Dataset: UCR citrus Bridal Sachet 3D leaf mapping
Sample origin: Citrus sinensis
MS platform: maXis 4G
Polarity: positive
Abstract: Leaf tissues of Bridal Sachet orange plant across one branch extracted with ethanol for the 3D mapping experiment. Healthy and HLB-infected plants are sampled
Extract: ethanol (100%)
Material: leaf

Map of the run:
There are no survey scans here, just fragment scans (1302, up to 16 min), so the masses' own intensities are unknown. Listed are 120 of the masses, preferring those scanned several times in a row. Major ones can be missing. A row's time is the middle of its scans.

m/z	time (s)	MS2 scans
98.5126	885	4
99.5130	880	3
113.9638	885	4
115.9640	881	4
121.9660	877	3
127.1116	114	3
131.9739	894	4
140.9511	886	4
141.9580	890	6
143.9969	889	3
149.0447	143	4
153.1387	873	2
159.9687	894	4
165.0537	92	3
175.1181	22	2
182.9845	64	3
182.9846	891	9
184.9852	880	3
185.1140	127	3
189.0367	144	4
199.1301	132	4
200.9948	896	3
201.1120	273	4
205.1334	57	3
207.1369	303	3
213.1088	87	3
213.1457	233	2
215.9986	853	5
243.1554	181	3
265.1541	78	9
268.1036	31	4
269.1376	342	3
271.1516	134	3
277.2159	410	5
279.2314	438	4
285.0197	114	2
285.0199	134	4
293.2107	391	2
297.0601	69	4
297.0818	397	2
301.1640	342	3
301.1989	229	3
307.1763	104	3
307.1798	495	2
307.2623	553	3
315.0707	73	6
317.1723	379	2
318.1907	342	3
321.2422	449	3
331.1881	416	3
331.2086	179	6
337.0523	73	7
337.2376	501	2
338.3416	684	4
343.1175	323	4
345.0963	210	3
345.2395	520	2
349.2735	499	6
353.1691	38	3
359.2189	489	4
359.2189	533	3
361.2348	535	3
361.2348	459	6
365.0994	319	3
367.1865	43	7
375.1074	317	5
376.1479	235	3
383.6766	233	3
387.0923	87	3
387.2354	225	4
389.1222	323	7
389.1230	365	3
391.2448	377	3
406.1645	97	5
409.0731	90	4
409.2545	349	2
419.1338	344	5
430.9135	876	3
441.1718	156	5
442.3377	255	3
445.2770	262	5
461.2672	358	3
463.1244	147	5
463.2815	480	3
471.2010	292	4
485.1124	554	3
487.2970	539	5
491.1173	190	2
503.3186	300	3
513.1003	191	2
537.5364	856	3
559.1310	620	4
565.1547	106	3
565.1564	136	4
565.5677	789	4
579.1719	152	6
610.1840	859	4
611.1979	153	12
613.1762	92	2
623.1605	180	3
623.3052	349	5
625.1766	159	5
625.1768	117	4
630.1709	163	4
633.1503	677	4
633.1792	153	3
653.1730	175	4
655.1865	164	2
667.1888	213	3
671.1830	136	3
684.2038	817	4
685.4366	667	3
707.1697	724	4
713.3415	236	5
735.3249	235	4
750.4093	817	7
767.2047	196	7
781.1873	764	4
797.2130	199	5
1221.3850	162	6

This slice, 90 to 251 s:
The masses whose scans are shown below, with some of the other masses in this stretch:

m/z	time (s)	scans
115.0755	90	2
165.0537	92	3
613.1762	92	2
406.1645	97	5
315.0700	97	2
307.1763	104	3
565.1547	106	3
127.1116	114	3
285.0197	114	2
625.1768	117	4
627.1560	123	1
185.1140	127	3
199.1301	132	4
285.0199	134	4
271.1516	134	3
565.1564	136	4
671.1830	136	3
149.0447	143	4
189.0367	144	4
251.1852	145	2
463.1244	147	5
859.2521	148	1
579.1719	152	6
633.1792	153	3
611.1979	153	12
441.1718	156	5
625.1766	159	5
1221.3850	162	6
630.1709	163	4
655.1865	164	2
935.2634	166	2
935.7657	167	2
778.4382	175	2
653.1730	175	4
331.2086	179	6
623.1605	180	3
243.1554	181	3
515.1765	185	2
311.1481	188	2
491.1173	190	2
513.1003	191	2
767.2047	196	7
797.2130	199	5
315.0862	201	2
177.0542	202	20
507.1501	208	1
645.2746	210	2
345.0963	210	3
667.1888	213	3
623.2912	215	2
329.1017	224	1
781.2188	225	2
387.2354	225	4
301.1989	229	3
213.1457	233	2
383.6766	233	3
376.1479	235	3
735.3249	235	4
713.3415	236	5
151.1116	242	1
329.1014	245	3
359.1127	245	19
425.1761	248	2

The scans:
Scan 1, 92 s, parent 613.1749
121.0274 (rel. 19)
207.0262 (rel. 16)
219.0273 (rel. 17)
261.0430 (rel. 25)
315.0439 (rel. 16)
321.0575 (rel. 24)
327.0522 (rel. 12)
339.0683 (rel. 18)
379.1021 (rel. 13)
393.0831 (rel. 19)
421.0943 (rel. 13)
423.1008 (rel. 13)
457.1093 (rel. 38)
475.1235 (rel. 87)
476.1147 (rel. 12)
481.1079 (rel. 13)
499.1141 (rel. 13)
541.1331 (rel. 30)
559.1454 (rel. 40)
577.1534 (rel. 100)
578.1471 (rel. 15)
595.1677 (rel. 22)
Likely formula C27H32O16 ([M+H]+, ion C27H33O16+). Confidence 0.94.
Structure candidates for C27H32O16 [M+H]+, most likely first: O=C(CC(=O)c1c(O)c(C2OC(CO)C(O)C(O)C2O)c(O)c(C2OC(CO)C(O)C(O)C2O)c1O)c1ccc(O)cc1: 15%; O=C1CC(O)(c2ccc(O)cc2)Oc2c1c(O)c(C1OC(CO)C(O)C(O)C1O)c(O)c2C1OC(CO)C(O)C(O)C1O: 10%; other: 75%
Assigned peaks: 595.1677: C27H31O15+ loss of H2O; 577.1534: C27H29O14+ loss of 2 H2O; 559.1454: C27H27O13+ loss of 3 H2O; 541.1331: C27H25O12+; 481.1079: C25H21O10+; 421.0943: C16H21O13+; 379.1021: C18H19O9+; 339.0683: C15H15O9+; 327.0522: C10H15O12+; 321.0575: C15H13O8+; 261.0430: C6H13O11+; 219.0273: C11H7O5+; 207.0262: C10H7O5+; 121.0274: C7H5O2+

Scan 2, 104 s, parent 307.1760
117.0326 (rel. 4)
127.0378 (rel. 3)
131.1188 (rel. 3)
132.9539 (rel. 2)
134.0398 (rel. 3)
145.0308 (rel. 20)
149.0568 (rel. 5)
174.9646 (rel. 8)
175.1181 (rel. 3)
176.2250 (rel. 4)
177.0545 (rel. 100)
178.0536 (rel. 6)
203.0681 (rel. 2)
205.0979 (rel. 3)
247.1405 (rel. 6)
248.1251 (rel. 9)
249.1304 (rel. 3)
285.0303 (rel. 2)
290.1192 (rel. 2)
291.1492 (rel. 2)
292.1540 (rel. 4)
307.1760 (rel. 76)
Tentative: Feruloyl agmatine (C15H22N4O3, [M+H]+), COc1cc(C=CC(=O)NCCCCN=C(N)N)ccc1O, or a close isomer. (Phenylpropanoids and polyketides > Cinnamic acids and derivatives).
Assigned peaks: 307.1760: C15H23N4O3+ (precursor); 177.0545: C10H9O3+; 117.0326: C8H5O+

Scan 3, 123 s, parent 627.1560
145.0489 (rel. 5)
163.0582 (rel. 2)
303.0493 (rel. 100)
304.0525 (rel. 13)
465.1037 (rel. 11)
Likely formula C27H30O17 ([M+H]+, ion C27H31O17+). Confidence 0.95. Class: Flavonoids.
Structure candidates for C27H30O17 [M+H]+, most likely first: q-Gal-glu, O=c1c(OC2OC(CO)C(O)C(O)C2O)c(-c2ccc(O)c(O)c2)oc2cc(OC3OC(CO)C(O)C(O)C3O)cc(O)c12: 24%; Quercetin 3-gentiobioside, O=c1c(OC2OC(COC3OC(CO)C(O)C(O)C3O)C(O)C(O)C2O)c(-c2ccc(O)c(O)c2)oc2cc(O)cc(O)c12: 7%; Quercetin 3-O-sophoroside, O=c1c(OC2OC(CO)C(O)C(O)C2OC2OC(CO)C(O)C(O)C2O)c(-c2ccc(O)c(O)c2)oc2cc(O)cc(O)c12: 7%; Quercetin-3,4'-O-di-beta-glucoside, O=c1c(OC2OC(CO)C(O)C(O)C2O)c(-c2ccc(OC3OC(CO)C(O)C(O)C3O)c(O)c2)oc2cc(O)cc(O)c12: 4%; Quercetin 3-beta-laminaribioside, O=c1c(OC2OC(CO)C(O)C(OC3OC(CO)C(O)C(O)C3O)C2O)c(-c2ccc(O)c(O)c2)oc2cc(O)cc(O)c12: 4%; other: 54%
Assigned peaks: 465.1037: C21H21O12+; 303.0493: C15H11O7+; 145.0489: C6H9O4+

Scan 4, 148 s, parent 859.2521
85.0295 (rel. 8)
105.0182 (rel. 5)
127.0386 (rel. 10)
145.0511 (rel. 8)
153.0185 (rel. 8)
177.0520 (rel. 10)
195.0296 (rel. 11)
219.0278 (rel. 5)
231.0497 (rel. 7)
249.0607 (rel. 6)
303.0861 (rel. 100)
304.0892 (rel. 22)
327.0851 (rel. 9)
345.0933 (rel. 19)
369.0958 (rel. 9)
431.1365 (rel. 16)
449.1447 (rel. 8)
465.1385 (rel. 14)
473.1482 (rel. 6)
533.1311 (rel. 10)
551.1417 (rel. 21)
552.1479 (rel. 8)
Likely formula C37H46O23 ([M+H]+, ion C37H47O23+). Confidence 0.91. Class: Flavonoids.
Assigned peaks: 473.1482: C17H29O15+; 465.1385: C22H25O11+; 431.1365: C15H27O14+; 369.0958: C20H17O7+; 345.0933: C18H17O7+; 327.0851: C18H15O6+; 303.0861: C16H15O6+; 249.0607: C9H13O8+; 231.0497: C9H11O7+; 219.0278: C11H7O5+; 195.0296: C9H7O5+; 153.0185: C7H5O4+; 127.0386: C6H7O3+; 105.0182: C3H5O4+; 85.0295: C4H5O2+

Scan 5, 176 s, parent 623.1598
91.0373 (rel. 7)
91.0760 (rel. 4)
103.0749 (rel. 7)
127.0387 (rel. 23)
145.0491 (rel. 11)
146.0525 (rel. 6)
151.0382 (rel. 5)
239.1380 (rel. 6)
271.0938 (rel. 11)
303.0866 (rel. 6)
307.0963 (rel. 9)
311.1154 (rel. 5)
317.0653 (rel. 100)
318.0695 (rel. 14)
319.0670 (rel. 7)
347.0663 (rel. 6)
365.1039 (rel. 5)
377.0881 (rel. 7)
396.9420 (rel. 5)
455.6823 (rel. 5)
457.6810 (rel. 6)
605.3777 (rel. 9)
Composition C28H31O16+; not identified further. Confidence 0.96. Class: Flavonoids.
Assigned peaks: 317.0653: C16H13O7+; 307.0963: C19H15O4+; 303.0866: C16H15O6+; 271.0938: C16H15O4+; 151.0382: C8H7O3+; 145.0491: C6H9O4+; 127.0387: C6H7O3+; 103.0749: C5H11O2+; 91.0760: C4H11O2+; 91.0373: C3H7O3+

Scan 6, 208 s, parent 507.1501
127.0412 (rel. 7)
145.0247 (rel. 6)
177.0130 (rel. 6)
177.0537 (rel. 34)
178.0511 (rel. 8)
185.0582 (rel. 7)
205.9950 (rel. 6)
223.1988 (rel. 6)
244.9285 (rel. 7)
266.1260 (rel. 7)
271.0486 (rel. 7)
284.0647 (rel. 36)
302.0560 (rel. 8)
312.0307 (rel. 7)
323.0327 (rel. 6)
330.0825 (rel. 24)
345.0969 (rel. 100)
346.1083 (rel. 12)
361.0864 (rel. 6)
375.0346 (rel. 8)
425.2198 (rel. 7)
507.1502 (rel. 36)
Composition C24H27O12+; not identified further. Confidence 0.95.
Assigned peaks: 507.1502: C24H27O12+ (precursor); 375.0346: C17H11O10+; 345.0969: C18H17O7+; 185.0582: C12H9O2+; 177.0537: C10H9O3+

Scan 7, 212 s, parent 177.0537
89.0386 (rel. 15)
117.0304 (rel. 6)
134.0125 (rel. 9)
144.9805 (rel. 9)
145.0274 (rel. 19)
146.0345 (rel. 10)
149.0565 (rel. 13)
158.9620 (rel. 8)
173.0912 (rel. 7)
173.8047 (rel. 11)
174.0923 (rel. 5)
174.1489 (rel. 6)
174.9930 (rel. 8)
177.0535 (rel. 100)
Likely formula C10H8O3 ([M+H]+, ion C10H9O3+).

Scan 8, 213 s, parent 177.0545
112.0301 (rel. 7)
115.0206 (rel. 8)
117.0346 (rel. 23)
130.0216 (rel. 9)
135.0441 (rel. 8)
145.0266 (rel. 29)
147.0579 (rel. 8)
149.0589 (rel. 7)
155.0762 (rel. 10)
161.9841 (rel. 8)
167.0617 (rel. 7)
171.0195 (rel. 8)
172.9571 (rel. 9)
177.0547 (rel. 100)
Likely formula C10H8O3 ([M+H]+, ion C10H9O3+). Confidence 0.88.
Assigned peaks: 177.0547: C10H9O3+ (precursor); 149.0589: C9H9O2+ loss of CO; 145.0266: C9H5O2+ loss of CH4O; 135.0441: C8H7O2+ loss of C2H2O; 117.0346: C8H5O+ loss of C2H4O2

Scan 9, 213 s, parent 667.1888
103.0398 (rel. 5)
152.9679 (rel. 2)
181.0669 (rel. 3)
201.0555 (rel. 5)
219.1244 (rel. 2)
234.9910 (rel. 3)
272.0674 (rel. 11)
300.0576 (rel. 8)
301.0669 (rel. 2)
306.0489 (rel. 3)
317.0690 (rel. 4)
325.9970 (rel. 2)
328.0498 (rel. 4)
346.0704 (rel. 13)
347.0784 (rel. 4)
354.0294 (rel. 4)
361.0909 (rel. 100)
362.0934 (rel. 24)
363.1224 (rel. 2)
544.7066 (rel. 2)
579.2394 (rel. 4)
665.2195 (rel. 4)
Likely formula C30H34O17 ([M+H]+, ion C30H35O17+). Confidence 0.93. Class: Flavonoids.
Structure candidates for C30H34O17 [M+H]+, most likely first: COc1cc(-c2cc(=O)c3c(O)c(OC)c(OC4OC(COC(=O)CC(C)(O)CC(=O)O)C(O)C(O)C4O)c(OC)c3o2)ccc1O: 13%; COc1cc(-c2cc(=O)c3c(O)c(OC)c(O)c(OC)c3o2)ccc1OC1OC(COC(=O)CC(C)(O)CC(=O)O)C(O)C(O)C1O: 9%; COc1cc(-c2cc(=O)c3c(O)c(OC)c(OC4OC(COC(=O)CC(C)(O)CC(=O)O)C(O)C(O)C4O)cc3o2)cc(OC)c1O (in silico): 7%; other: 71%
Assigned peaks: 361.0909: C18H17O8+; 347.0784: C10H19O13+; 201.0555: C12H9O3+; 103.0398: C4H7O3+

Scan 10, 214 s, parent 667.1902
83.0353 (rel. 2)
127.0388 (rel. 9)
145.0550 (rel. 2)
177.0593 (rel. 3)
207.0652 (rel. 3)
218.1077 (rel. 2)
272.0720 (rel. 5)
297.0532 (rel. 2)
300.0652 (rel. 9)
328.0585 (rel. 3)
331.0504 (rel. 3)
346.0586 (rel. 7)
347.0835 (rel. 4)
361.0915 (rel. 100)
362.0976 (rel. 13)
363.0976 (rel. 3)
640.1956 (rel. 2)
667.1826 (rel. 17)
Likely formula C30H34O17 ([M+H]+, ion C30H35O17+). Confidence 0.94. Class: Flavonoids.
Structure candidates for C30H34O17 [M+H]+, most likely first: COc1cc(-c2cc(=O)c3c(O)c(OC)c(OC4OC(COC(=O)CC(C)(O)CC(=O)O)C(O)C(O)C4O)c(OC)c3o2)ccc1O: 13%; COc1cc(-c2cc(=O)c3c(O)c(OC)c(O)c(OC)c3o2)ccc1OC1OC(COC(=O)CC(C)(O)CC(=O)O)C(O)C(O)C1O: 9%; COc1cc(-c2cc(=O)c3c(O)c(OC)c(OC4OC(COC(=O)CC(C)(O)CC(=O)O)C(O)C(O)C4O)cc3o2)cc(OC)c1O (in silico): 7%; other: 71%
Assigned peaks: 667.1826: C30H35O17+ (precursor); 361.0915: C18H17O8+; 127.0388: C6H7O3+

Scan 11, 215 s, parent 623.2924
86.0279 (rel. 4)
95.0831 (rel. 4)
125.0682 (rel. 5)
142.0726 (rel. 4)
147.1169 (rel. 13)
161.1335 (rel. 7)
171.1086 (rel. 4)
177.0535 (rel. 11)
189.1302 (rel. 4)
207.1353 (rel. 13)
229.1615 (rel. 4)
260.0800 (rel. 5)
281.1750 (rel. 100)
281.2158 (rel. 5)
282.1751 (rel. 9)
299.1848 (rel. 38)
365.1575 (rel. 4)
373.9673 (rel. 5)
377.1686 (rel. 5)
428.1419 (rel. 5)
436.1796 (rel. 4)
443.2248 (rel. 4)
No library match. No formula scored well. Precursor loses C12H20O10 to 299.1848.

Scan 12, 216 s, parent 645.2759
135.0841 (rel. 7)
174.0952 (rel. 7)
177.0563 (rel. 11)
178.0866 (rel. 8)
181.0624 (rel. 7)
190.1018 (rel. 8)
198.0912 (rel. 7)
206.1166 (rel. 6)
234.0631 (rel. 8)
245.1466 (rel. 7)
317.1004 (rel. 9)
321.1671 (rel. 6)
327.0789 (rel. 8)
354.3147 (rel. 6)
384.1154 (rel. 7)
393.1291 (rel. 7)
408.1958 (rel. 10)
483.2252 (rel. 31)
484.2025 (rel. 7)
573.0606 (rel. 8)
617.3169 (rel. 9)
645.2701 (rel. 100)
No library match. No formula scored well. Precursor loses C6H10O5 to 483.2252, C12H20O10 to 321.1671.

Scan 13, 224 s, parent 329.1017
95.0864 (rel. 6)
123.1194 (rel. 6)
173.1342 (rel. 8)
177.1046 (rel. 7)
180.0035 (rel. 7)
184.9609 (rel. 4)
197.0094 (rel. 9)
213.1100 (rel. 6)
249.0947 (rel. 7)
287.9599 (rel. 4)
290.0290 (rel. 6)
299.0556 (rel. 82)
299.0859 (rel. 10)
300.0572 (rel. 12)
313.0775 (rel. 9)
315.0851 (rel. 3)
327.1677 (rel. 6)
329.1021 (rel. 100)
Likely formula C18H16O6 ([M+H]+, ion C18H17O6+). Confidence 0.84. Class: Flavonoids. This scan alone may not settle the call.
Structure candidates for C18H16O6 [M+H]+, most likely first: 4'-Hydroxy-5,6,7-trimethoxyflavone, COc1cc2oc(-c3ccc(O)cc3)cc(=O)c2c(OC)c1OC: 6%; 5-Hydroxy-7,8,4'-trimethoxyflavone, COc1ccc(-c2cc(=O)c3c(O)cc(OC)c(OC)c3o2)cc1: 5%; other: 89%
Assigned peaks: 329.1021: C18H17O6+ (precursor); 299.0556: C16H11O6+ loss of C2H6; 95.0864: C7H11+

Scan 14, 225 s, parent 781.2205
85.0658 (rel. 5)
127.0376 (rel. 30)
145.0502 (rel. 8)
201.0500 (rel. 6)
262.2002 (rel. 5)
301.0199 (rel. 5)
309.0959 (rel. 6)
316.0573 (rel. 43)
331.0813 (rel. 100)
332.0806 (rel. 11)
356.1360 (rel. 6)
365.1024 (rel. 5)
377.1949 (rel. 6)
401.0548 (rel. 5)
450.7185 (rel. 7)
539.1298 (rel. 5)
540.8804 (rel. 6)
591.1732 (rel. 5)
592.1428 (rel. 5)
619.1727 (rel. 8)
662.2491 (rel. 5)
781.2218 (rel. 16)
Best ion formula, uncertain: C35H41O20+. This scan alone may not settle the call. Confidence 0.80.
Assigned peaks: 781.2218: C35H41O20+ (precursor); 377.1949: C21H29O6+; 365.1024: C21H17O6+; 331.0813: C17H15O7+; 309.0959: C15H17O7+; 301.0199: C11H9O10+; 145.0502: C6H9O4+; 127.0376: C6H7O3+; 85.0658: C5H9O+

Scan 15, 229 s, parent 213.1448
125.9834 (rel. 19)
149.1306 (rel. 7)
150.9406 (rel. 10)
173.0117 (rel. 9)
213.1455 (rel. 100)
Best ion formula, uncertain: C10H22NaO3+. Another ion of the same compound would help confirm this.

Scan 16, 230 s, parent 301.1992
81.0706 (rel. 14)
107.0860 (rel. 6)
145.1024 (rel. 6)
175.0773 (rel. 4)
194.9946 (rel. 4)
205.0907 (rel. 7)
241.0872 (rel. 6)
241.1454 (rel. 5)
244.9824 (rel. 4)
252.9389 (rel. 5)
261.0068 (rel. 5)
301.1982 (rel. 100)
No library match. No formula scored well.

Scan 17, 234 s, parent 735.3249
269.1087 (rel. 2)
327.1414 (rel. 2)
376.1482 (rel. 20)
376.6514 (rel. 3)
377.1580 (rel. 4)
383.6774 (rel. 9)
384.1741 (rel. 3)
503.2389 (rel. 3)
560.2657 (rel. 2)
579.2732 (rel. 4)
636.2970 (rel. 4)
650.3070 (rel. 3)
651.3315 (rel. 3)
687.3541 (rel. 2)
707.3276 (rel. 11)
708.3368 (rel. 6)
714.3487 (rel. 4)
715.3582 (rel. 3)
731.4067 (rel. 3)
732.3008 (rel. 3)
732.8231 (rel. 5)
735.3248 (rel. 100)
[M+Na]+ of C37H44N8O7; a weak lead is Citrusin II, CC1NC(=O)C2CCCN2C(=O)CNC(=O)CNC(=O)C(Cc2c[nH]c3ccccc23)NC(=O)C(Cc2ccccc2)NC(=O)C2CCCN2C1=O or something close to it. This scan alone may not settle the call. Confidence 0.51.
Assigned peaks: 735.3248: C37H44N8NaO7+ (precursor); 707.3276: C36H44N8NaO6+ loss of CO

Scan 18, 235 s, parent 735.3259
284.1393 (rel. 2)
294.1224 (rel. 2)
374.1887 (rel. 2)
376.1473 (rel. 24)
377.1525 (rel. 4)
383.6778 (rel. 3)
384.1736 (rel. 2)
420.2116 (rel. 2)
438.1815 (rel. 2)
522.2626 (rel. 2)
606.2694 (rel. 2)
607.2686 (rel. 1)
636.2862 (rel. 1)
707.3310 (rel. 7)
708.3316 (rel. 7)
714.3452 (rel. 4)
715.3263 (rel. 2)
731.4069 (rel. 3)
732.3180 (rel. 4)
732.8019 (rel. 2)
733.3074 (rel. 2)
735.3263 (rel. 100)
[M+Na]+ of C37H44N8O7; a weak lead is Citrusin II, CC1NC(=O)C2CCCN2C(=O)CNC(=O)CNC(=O)C(Cc2c[nH]c3ccccc23)NC(=O)C(Cc2ccccc2)NC(=O)C2CCCN2C1=O or something close to it. This scan alone may not settle the call. Confidence 0.51.
Assigned peaks: 735.3263: C37H44N8NaO7+ (precursor); 707.3310: C36H44N8NaO6+ loss of CO

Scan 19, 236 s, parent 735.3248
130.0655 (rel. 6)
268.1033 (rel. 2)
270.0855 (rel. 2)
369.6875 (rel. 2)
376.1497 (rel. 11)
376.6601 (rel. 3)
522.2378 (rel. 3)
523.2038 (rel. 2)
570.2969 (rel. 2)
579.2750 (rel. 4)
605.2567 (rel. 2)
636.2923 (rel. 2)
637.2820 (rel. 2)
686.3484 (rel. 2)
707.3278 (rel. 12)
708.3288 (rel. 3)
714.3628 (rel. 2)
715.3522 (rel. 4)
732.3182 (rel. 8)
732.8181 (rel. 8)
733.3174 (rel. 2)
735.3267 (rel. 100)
[M+Na]+ of C37H44N8O7; a weak lead is Citrusin II, CC1NC(=O)C2CCCN2C(=O)CNC(=O)CNC(=O)C(Cc2c[nH]c3ccccc23)NC(=O)C(Cc2ccccc2)NC(=O)C2CCCN2C1=O or something close to it. This scan alone may not settle the call. Confidence 0.51.
Assigned peaks: 735.3267: C37H44N8NaO7+ (precursor); 707.3278: C36H44N8NaO6+ loss of CO; 130.0655: C9H8N+

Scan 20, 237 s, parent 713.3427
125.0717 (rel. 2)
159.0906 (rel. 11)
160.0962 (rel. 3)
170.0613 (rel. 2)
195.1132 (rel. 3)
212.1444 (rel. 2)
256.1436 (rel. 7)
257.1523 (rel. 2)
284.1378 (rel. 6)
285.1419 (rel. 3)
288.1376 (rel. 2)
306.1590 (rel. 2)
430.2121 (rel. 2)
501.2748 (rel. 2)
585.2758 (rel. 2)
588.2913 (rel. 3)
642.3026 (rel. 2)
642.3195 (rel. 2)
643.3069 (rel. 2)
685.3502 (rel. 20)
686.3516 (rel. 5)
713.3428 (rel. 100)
Elutes with scan 17, and the two masses fit one molecule, C37H44N8O7, as [M+Na]+ there and [M+H]+ here. So this ion is probably C37H45N8O7+.
Structure candidates for C37H44N8O7 [M+H]+, most likely first: CC1NC(=O)CNC(=O)CNC(=O)C(Cc2ccccc2)NC(=O)C(Cc2c[nH]c3ccccc23)NC(=O)C2CCCN2C(=O)C2CCCN2C1=O (in silico): 21%; other: 79%
Assigned peaks: 713.3428: C37H45N8O7+ (precursor); 642.3026: C34H40N7O6+ loss of C3H5NO; 306.1590: C19H20N3O+; 284.1378: C16H18N3O2+; 256.1436: C15H18N3O+; 195.1132: C10H15N2O2+; 159.0906: C10H11N2+; 125.0717: C6H9N2O+

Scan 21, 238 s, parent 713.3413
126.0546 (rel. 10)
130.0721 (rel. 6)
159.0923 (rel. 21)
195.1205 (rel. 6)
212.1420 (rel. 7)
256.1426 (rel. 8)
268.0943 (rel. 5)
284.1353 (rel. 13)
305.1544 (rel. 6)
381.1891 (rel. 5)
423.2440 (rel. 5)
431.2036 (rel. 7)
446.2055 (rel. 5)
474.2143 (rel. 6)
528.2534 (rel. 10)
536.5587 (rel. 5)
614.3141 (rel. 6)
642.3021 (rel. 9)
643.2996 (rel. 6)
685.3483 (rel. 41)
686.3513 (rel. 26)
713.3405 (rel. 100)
Appears at about the same time as scan 17, and together they fit one molecule, C37H44N8O7, as [M+Na]+ there and [M+H]+ here. So this ion is probably C37H45N8O7+.
Structure candidates for C37H44N8O7 [M+H]+, most likely first: CC1NC(=O)CNC(=O)CNC(=O)C(Cc2ccccc2)NC(=O)C(Cc2c[nH]c3ccccc23)NC(=O)C2CCCN2C(=O)C2CCCN2C1=O (in silico): 19%; other: 81%
Assigned peaks: 713.3405: C37H45N8O7+ (precursor); 685.3483: C36H45N8O6+ loss of CO; 643.2996: C33H39N8O6+ loss of C4H6O; 642.3021: C34H40N7O6+ loss of C3H5NO; 284.1353: C11H18N5O4+; 256.1426: C15H18N3O+; 212.1420: C15H18N+; 159.0923: C10H11N2+; 126.0546: C6H8NO2+

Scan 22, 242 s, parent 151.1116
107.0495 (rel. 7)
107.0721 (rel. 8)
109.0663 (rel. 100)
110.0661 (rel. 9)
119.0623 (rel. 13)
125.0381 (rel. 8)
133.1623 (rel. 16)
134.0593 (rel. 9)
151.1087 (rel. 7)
Likely formula C10H14O ([M+H]+, ion C10H15O+). Some main peaks are unassigned, so the spectrum may be mixed.

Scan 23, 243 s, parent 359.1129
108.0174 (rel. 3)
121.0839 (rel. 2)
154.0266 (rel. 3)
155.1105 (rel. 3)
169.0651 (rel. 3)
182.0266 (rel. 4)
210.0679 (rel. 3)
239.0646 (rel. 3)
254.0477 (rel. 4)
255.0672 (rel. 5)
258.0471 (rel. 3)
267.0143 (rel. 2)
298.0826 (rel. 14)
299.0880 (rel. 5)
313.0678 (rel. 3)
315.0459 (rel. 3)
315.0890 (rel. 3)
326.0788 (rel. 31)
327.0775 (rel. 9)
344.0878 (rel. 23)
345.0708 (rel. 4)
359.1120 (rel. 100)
Likely formula C19H18O7 ([M+H]+, ion C19H19O7+). Confidence 0.83. Class: Flavonoids.
Structure candidates for C19H18O7 [M+H]+, most likely first: 3'-Hydroxy-4',5',7,8-tetramethoxyflavone, COc1cc(-c2cc(=O)c3ccc(OC)c(OC)c3o2)cc(O)c1OC: 6%; COc1ccc(-c2coc3cc(OC)c(O)c(OC)c3c2=O)cc1OC: 6%; COc1ccc(-c2coc3c(OC)c(O)c(OC)cc3c2=O)cc1OC: 3%; other: 85%
Assigned peaks: 359.1120: C19H19O7+ (precursor); 315.0459: C16H11O7+ loss of C3H8; 313.0678: C17H13O6+ loss of C2H6O; 169.0651: C12H9O+

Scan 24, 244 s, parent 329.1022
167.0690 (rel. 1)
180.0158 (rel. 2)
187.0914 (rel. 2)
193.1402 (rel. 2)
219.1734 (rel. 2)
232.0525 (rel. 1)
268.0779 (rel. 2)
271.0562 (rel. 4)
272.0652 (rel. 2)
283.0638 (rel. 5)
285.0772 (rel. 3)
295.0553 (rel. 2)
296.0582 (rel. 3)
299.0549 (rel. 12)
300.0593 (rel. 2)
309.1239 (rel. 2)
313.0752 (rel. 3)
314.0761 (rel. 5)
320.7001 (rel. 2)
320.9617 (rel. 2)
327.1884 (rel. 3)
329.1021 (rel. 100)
Likely formula C18H16O6 ([M+H]+, ion C18H17O6+).

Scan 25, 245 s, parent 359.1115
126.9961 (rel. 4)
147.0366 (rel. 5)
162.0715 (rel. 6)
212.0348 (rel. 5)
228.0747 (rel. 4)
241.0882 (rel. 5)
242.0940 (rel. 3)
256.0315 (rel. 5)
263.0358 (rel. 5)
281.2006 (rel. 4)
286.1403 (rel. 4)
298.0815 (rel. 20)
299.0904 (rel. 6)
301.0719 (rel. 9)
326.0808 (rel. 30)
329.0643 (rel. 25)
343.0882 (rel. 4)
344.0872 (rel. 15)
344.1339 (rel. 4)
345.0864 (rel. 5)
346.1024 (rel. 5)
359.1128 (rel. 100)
Likely formula C19H18O7 ([M+H]+, ion C19H19O7+).

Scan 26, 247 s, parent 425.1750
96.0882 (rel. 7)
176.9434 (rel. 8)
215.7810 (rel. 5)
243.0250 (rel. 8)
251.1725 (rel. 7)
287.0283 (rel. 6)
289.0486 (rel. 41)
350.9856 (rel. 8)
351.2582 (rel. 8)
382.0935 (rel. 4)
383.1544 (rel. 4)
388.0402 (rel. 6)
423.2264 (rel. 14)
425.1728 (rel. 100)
Best ion formula, uncertain: C19H30NaO9+. This scan alone may not settle the call.

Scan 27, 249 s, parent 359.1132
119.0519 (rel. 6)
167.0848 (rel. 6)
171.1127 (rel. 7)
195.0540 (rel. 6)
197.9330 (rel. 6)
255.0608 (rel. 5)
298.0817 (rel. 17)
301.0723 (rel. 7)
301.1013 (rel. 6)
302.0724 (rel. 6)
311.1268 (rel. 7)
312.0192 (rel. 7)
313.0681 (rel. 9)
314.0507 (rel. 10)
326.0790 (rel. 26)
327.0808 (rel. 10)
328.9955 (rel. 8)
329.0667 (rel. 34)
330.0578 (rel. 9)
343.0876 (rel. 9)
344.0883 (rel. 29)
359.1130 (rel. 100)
Likely formula C19H18O7 ([M+H]+, ion C19H19O7+). Confidence 0.90. Class: Flavonoids.
Assigned peaks: 359.1130: C19H19O7+ (precursor); 329.0667: C17H13O7+ loss of C2H6; 313.0681: C17H13O6+ loss of C2H6O; 301.0723: C16H13O6+ loss of C3H6O; 167.0848: C13H11+

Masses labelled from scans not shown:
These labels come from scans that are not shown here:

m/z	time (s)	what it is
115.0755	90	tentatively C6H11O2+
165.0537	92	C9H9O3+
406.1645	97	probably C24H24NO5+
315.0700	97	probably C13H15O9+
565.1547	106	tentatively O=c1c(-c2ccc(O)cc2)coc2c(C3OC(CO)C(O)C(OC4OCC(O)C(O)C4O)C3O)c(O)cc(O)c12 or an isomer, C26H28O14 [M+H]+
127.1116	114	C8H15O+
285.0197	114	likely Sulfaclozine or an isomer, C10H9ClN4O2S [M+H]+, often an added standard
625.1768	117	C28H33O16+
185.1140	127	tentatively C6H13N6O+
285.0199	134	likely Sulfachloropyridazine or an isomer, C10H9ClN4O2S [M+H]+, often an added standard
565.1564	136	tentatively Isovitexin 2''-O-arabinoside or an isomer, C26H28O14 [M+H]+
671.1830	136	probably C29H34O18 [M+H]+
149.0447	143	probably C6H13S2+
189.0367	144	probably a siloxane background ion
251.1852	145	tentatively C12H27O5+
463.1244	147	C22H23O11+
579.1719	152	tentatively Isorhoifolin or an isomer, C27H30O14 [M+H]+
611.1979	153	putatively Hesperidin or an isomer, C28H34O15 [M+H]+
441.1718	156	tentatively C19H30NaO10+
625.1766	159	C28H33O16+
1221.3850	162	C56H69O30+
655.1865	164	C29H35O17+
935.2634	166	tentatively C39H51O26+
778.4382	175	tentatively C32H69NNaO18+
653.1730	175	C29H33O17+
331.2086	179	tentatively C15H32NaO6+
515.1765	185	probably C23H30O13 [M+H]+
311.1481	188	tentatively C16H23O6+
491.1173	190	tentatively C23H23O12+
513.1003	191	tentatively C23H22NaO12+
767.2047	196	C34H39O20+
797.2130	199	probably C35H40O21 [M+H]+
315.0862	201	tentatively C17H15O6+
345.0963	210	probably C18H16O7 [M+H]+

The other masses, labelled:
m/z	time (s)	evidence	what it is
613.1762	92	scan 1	probably C27H32O16 [M+H]+
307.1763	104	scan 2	tentatively Feruloyl agmatine or an isomer, C15H22N4O3 [M+H]+
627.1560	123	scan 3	probably C27H30O17 [M+H]+
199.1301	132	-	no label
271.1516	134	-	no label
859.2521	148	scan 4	probably C37H46O23 [M+H]+
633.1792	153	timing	probably [M+Na]+ of the molecule that gives 611.1979 (putatively Hesperidin or an isomer)
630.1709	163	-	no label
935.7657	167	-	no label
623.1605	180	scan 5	C28H31O16+
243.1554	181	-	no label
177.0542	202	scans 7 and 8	probably C10H8O3 [M+H]+
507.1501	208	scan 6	C24H27O12+
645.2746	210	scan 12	no label
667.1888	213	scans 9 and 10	probably C30H34O17 [M+H]+
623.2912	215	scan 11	no label
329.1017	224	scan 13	probably C18H16O6 [M+H]+
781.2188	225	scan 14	tentatively C35H41O20+
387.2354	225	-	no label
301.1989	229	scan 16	no label
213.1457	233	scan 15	tentatively C10H22NaO3+
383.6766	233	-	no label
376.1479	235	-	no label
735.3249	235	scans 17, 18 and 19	tentatively Citrusin II or an isomer, C37H44N8O7 [M+Na]+
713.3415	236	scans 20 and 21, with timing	probably [M+H]+ of the molecule that gives 735.3249 (tentatively Citrusin II or an isomer)
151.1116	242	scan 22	probably C10H14O [M+H]+ (the spectrum may be mixed)
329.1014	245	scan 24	probably C18H16O6 [M+H]+
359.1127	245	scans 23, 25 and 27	probably C19H18O7 [M+H]+
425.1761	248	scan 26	tentatively C19H30NaO9+

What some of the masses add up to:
- At 153 s, 2 masses probably come from one molecule, putatively Hesperidin or an isomer (C28H34O15): 611.1979 [M+H]+ and 633.1792 [M+Na]+.
- At 235 s, 2 masses probably come from one molecule, tentatively Citrusin II or an isomer (C37H44N8O7): 735.3249 [M+Na]+ and 713.3415 [M+H]+.